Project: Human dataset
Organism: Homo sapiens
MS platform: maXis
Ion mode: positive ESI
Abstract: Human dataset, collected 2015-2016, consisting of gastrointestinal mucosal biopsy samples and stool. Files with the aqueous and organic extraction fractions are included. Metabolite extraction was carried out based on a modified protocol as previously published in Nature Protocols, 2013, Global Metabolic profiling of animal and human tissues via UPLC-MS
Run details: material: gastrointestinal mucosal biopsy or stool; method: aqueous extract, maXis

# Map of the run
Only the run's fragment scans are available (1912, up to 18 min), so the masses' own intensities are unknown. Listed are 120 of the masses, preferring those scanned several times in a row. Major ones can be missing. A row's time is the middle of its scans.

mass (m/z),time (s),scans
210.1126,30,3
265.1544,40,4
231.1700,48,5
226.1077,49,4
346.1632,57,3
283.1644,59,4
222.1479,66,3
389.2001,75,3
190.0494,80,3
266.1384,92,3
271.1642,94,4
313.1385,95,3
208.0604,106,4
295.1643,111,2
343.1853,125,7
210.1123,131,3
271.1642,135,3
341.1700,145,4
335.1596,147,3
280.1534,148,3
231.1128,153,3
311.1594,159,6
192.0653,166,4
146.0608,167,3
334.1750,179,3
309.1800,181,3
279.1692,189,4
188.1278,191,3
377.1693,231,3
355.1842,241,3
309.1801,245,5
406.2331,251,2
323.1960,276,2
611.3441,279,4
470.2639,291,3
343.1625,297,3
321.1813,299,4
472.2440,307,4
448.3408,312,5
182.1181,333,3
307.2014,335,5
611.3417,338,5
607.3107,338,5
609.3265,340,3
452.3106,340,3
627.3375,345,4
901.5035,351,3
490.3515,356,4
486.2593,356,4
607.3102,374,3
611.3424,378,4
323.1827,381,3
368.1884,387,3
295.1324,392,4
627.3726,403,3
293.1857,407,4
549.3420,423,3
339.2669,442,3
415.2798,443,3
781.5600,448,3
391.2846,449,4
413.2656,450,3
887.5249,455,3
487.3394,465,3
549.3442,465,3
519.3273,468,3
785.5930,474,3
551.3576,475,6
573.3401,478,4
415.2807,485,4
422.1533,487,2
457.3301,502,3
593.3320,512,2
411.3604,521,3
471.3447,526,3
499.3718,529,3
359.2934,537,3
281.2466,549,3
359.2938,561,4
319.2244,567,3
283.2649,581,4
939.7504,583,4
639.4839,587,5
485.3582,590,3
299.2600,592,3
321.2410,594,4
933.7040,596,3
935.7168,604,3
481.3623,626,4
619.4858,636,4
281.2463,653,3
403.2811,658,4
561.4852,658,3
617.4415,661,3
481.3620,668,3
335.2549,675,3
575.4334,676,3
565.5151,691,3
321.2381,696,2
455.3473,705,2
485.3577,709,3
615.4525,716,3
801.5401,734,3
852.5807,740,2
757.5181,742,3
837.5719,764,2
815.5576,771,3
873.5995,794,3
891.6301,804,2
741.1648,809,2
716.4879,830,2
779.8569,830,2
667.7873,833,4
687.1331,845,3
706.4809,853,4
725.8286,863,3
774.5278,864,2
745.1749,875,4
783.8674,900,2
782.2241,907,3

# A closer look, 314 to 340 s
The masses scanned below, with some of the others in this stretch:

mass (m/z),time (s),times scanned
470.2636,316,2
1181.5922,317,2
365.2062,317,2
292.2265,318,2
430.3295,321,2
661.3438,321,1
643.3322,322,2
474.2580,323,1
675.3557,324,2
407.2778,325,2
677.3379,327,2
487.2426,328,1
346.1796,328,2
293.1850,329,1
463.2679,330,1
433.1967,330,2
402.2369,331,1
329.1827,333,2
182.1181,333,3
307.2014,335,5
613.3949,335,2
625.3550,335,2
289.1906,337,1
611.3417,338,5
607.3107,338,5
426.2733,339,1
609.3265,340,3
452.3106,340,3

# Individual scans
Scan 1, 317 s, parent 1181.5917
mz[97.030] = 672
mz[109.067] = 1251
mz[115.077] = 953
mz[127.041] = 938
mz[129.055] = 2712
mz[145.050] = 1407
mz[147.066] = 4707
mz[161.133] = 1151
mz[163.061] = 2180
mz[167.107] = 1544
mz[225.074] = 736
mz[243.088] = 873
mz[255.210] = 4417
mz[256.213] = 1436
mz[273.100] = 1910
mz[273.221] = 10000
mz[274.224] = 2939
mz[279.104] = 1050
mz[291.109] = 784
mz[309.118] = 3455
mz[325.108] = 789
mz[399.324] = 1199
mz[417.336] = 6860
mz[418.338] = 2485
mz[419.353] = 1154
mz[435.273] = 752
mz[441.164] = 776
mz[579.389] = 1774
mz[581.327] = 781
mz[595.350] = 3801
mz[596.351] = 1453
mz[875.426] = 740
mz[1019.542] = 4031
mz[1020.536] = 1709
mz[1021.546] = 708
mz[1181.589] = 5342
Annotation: Composition C56H93O26+; not identified further. Class: Steroids and steroid derivatives.
Fragment ions:
- 129.055: C6H9O3+
- 145.050: C6H9O4+
- 161.133: C12H17+
- 167.107: C10H15O2+
- 255.210: C19H27+
- 273.221: C19H29O+
- 309.118: C12H21O9+
- 325.108: C19H17O5+
- 399.324: C27H43O2+
- 417.336: C27H45O3+
- 419.353: C27H47O3+
- 435.273: C25H39O6+
- 441.164: C35H21+
- 875.426: C42H67O19+
- 1019.542: C50H83O21+ loss of C6H10O5
- 1020.536: C46H84O24+•
- 1181.589: C56H93O26+ (precursor)

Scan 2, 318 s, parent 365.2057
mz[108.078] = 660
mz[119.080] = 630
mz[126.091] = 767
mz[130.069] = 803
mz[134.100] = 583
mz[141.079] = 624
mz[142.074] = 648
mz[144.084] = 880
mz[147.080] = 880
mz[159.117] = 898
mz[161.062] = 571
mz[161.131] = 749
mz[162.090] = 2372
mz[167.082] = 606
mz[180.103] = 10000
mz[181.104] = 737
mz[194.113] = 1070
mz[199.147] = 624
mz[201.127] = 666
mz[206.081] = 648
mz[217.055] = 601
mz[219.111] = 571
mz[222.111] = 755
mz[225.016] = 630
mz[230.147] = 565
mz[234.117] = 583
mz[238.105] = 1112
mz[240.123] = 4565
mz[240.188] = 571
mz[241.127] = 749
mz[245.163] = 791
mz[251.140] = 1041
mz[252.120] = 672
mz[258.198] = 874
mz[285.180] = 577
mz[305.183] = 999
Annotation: Best ion formula, uncertain: C19H29N2O5+. A better scan would help confirm this.
Fragment ions:
- 119.080: C4H11N2O2+
- 126.091: C7H12NO+
- 147.080: C10H11O+
- 159.117: C12H15+
- 162.090: C10H12NO+
- 167.082: C8H11N2O2+ loss of C11H18O3
- 180.103: C10H14NO2+ loss of C9H15NO3
- 201.127: C14H17O+ loss of C5H12N2O4
- 206.081: C11H12NO3+ loss of C8H17NO2
- 222.111: C12H16NO3+ loss of C7H13NO2
- 240.123: C12H18NO4+ loss of C7H11NO
- 251.140: C13H19N2O3+ loss of C6H10O2
- 285.180: C14H25N2O4+ loss of C5H4O

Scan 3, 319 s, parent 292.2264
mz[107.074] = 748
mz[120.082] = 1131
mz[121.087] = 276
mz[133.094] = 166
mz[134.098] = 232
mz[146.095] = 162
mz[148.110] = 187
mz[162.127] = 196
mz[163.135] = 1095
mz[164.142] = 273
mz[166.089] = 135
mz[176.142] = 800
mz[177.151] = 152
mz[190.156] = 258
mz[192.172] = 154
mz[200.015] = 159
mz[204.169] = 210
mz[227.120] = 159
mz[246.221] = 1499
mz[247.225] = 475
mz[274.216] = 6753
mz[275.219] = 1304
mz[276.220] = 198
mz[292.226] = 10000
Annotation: Ion C18H30NO2+, likely [M+H]+ of C18H29NO2; structure open. A better scan would help confirm this.
Fragment ions:
- 163.135: C11H17N+•
- 176.142: C12H18N+ loss of C6H12O2
- 246.221: C17H28N+ loss of CH2O2
- 274.216: C18H28NO+ loss of H2O
- 292.226: C18H30NO2+ (precursor)

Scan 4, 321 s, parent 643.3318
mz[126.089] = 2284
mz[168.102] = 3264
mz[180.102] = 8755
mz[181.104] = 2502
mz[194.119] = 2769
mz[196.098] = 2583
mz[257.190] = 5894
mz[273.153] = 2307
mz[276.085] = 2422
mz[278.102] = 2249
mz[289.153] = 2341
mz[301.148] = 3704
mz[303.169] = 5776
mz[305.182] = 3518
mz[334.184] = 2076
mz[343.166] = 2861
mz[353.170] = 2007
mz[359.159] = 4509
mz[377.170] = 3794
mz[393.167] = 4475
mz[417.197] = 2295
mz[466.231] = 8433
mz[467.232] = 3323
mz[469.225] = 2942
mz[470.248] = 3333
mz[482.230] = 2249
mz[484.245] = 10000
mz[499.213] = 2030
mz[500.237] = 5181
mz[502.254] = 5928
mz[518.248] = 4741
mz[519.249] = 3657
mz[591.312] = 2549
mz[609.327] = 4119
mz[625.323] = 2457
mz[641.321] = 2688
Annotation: Precursor loses H2O to 625.323. Tentative formulas, best first: C33H47N4O9+ 0.16. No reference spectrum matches.

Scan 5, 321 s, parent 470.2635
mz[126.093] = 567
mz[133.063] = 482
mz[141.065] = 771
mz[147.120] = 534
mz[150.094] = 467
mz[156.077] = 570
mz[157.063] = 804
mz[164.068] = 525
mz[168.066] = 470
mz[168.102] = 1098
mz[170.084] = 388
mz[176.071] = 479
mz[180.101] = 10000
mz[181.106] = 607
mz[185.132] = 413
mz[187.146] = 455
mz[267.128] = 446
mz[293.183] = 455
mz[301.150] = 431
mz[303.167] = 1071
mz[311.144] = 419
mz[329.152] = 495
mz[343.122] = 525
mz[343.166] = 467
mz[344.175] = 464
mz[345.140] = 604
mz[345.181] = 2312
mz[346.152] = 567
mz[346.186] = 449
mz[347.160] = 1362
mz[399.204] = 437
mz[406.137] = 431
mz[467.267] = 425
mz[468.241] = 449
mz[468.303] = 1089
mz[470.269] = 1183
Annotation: Best ion formula, uncertain: C26H36N3O5+. A better scan would help confirm this.
Fragment ions:
- 156.077: C6H10N3O2+
- 168.066: C8H10NO3+
- 168.102: C9H14NO2+
- 176.071: C10H10NO2+
- 180.101: C10H14NO2+
- 185.132: C14H17+
- 311.144: C23H19O+
- 329.152: C23H21O2+
- 343.166: C19H23N2O4+ loss of C7H13NO
- 345.181: C19H25N2O4+ loss of C7H11NO
- 347.160: C18H23N2O5+ loss of C8H13N
- 470.269: C26H36N3O5+ (precursor)

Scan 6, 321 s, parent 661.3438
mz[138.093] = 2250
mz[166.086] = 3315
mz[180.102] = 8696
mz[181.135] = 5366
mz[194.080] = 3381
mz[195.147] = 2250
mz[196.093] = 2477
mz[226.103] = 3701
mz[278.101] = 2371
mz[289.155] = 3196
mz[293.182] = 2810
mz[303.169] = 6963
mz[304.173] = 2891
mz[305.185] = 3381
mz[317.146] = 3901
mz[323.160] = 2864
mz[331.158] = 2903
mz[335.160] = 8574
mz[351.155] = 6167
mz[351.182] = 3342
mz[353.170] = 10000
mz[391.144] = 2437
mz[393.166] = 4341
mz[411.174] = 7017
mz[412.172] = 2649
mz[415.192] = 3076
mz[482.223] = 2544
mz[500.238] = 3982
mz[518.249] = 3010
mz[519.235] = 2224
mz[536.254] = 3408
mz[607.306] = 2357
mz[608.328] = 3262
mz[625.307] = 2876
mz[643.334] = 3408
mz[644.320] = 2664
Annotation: Precursor loses NH3 to 644.320, H2O to 643.334. Tentative formulas, best first: C33H49N4O10+ 0.16; C36H50N2NaO8+ 0.09. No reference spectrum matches.

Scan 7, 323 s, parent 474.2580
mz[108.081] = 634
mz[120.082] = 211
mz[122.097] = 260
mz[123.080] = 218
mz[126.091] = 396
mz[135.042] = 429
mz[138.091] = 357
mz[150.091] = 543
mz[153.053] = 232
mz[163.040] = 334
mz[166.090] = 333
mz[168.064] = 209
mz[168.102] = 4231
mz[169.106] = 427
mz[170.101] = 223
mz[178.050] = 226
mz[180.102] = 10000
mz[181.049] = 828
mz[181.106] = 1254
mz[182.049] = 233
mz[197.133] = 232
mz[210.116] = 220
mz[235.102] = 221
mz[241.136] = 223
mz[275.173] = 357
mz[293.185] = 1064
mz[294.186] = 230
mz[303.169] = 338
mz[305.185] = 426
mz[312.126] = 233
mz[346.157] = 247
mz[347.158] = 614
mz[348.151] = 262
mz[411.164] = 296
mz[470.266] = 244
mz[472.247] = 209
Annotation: Small ions: 108.081 C7H10N+. Tentative formulas, best first: C25H36N3O6+ 0.22. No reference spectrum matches.

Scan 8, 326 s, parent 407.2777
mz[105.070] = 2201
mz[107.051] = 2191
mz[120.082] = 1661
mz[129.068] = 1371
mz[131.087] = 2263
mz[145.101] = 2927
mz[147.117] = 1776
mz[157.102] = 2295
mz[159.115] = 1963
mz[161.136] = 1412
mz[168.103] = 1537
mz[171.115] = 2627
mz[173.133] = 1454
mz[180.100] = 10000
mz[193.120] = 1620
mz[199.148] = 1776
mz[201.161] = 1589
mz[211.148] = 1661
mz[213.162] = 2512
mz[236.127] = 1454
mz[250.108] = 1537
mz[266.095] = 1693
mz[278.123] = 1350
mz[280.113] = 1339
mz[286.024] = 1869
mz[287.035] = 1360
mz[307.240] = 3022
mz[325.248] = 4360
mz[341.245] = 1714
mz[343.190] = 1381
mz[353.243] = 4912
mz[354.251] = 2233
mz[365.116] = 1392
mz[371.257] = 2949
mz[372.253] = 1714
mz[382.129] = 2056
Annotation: Precursor loses 2 H2O to 371.257. Small ions: 173.133 C13H17+, 157.102 C12H13+, 147.117 C11H15+, 145.101 C11H13+, 105.070 C8H9+. No formula scored well. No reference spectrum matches.

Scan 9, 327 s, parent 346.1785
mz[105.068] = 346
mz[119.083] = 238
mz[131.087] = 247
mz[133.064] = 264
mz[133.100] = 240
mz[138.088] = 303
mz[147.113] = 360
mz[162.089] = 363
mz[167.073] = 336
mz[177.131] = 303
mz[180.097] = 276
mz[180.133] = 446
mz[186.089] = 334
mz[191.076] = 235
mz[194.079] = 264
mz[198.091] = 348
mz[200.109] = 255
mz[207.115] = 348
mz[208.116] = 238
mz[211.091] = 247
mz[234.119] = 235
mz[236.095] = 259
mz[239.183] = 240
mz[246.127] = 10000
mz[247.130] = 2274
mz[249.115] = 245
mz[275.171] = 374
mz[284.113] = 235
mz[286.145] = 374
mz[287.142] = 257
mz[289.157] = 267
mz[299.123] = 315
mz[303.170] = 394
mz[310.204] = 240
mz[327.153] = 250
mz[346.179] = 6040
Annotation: Best ion formula, uncertain: C23H24NO2+. A better scan would help confirm this.
Fragment ions:
- 246.127: C18H16N+ loss of C5H8O2
- 346.179: C23H24NO2+ (precursor)

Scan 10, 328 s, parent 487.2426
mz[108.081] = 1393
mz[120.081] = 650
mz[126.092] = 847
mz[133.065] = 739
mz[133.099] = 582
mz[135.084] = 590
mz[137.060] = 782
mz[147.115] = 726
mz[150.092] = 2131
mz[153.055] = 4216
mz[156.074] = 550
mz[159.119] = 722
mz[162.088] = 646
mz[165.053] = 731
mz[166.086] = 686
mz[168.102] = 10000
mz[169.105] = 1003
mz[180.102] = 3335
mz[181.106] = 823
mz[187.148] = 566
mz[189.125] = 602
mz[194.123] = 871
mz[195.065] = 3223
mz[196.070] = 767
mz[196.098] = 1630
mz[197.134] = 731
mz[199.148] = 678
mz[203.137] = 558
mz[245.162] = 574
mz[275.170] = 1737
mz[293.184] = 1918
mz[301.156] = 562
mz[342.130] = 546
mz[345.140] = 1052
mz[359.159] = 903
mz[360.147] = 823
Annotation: Small ions: 153.055 C8H9O3+, 150.092 C9H12NO+, 137.060 C8H9O2+, 126.092 C7H12NO+, 120.081 C8H10N+, 108.081 C7H10N+. No formula scored well. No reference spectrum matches.

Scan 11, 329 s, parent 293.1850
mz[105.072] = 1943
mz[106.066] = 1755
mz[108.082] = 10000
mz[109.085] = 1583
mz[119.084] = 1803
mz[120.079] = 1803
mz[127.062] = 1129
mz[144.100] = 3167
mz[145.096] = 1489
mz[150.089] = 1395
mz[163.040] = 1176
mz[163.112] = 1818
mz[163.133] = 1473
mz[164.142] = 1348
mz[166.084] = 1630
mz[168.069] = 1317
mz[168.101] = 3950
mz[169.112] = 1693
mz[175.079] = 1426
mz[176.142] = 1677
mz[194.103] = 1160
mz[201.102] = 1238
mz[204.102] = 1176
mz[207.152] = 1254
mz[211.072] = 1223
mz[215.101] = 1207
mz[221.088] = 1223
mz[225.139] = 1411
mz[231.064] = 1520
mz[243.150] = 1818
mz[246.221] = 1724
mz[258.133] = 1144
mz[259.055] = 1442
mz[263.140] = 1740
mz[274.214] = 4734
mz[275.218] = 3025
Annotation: Best ion formula, uncertain: C16H25N2O3+. Possibly formed in the source.

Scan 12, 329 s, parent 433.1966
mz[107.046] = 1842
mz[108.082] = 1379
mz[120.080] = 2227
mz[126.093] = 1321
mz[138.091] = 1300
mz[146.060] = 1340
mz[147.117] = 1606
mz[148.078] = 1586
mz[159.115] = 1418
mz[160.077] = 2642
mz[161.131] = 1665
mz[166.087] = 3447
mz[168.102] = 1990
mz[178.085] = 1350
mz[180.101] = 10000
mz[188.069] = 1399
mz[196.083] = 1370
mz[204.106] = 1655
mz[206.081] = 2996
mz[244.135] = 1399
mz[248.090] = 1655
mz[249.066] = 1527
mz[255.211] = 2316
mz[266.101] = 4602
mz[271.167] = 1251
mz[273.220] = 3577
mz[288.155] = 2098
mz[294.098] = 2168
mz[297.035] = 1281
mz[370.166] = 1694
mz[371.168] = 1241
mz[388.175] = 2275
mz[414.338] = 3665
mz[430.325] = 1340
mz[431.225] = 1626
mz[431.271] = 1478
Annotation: Best ion formula, uncertain: C22H29N2O7+.
Candidates for C22H28N2O7 [M+H]+, with the chance of each:
- 10% CCOC(=O)c1c(C)[nH]c(C(=O)COC(=O)C(C)N2C(=O)C3CCCCC3C2=O)c1C
- 90% not listed
Fragment ions:
- 120.080: C8H10N+
- 138.091: C8H12NO+
- 146.060: C9H8NO+
- 147.117: C11H15+
- 166.087: C9H12NO2+
- 168.102: C9H14NO2+
- 180.101: C10H14NO2+
- 196.083: C9H12N2O3+•
- 206.081: C11H12NO3+
- 255.211: C19H27+ loss of C3H2N2O7
- 266.101: C13H16NO5+ loss of C9H13NO2
- 271.167: C13H23N2O4+ loss of C9H6O3
- 273.220: C19H29O+ loss of C3N2O6
- 294.098: C14H16NO6+ loss of C8H13NO
- 370.166: C21H24NO5+ loss of CH5NO2
- 388.175: C21H26NO6+ loss of CH3NO

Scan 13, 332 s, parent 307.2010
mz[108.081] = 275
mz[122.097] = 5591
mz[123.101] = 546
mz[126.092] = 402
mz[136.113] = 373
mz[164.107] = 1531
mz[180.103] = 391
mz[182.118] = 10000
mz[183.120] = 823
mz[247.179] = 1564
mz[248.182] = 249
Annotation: Best ion formula, uncertain: C17H27N2O3+.
Fragment ions:
- 122.097: C8H12N+ loss of C9H15NO3
- 126.092: C7H12NO+ loss of C10H15NO2
- 164.107: C10H14NO+ loss of C7H13NO2
- 182.118: C10H16NO2+ loss of C7H11NO
- 247.179: C15H23N2O+ loss of C2H4O2

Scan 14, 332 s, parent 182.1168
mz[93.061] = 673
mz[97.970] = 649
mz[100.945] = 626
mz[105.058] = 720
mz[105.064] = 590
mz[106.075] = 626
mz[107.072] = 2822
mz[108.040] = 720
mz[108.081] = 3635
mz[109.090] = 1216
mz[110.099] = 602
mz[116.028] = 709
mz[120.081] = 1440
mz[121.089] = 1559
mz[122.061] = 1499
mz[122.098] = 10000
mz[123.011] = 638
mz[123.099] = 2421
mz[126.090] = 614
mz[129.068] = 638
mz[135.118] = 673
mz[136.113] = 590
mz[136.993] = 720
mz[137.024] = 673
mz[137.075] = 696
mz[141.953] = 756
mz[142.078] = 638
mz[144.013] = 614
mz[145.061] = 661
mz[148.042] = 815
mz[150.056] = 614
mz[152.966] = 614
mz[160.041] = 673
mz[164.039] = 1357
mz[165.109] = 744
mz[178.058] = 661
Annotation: Composition C10H16NO2+; not identified further.

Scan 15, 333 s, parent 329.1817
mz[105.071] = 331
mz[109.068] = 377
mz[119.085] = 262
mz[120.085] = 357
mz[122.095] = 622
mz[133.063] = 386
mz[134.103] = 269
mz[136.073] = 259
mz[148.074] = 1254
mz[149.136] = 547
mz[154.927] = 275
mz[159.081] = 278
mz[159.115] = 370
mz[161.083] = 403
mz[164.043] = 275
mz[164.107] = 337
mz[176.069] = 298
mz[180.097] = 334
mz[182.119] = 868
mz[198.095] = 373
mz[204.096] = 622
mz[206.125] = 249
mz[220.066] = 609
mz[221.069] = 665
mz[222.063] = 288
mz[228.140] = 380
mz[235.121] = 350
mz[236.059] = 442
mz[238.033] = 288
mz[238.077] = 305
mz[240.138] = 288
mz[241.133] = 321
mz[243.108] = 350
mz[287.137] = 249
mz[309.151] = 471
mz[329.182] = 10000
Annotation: Small ions: 119.085 C9H11+, 105.071 C8H9+. No formula scored well. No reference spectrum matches.

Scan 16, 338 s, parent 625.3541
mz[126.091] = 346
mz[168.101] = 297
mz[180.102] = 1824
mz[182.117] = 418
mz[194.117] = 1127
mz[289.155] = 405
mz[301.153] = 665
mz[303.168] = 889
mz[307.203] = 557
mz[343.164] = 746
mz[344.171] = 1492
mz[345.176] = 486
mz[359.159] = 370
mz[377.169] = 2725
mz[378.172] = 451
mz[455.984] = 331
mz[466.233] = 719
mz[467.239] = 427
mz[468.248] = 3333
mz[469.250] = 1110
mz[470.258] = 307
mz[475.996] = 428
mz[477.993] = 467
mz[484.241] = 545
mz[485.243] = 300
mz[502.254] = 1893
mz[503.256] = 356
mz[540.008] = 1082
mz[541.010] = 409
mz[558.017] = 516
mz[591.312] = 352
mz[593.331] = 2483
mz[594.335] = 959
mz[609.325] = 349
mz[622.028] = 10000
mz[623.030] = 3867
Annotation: Best ion formula, uncertain: C34H49N4O7+. A better scan would help confirm this.

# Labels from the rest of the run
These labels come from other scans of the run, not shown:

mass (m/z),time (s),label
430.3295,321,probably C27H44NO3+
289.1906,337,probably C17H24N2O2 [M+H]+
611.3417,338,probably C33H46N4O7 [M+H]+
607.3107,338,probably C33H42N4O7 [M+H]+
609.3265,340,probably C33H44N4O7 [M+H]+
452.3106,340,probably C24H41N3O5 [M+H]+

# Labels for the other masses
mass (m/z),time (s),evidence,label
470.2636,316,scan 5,tentatively C26H36N3O5+
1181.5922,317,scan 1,C56H93O26+
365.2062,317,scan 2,tentatively C19H29N2O5+
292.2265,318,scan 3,probably C18H29NO2 [M+H]+
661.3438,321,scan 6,no label
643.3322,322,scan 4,no label
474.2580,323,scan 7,no label
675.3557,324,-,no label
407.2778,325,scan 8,no label
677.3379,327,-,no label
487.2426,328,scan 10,no label
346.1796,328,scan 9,tentatively C23H24NO2+
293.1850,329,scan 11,tentatively C16H25N2O3+
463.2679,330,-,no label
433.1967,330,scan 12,tentatively C22H29N2O7+
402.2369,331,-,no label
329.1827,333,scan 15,no label
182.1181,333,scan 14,probably C10H16NO2+
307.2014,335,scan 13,tentatively C17H27N2O3+
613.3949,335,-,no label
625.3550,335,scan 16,tentatively C34H49N4O7+
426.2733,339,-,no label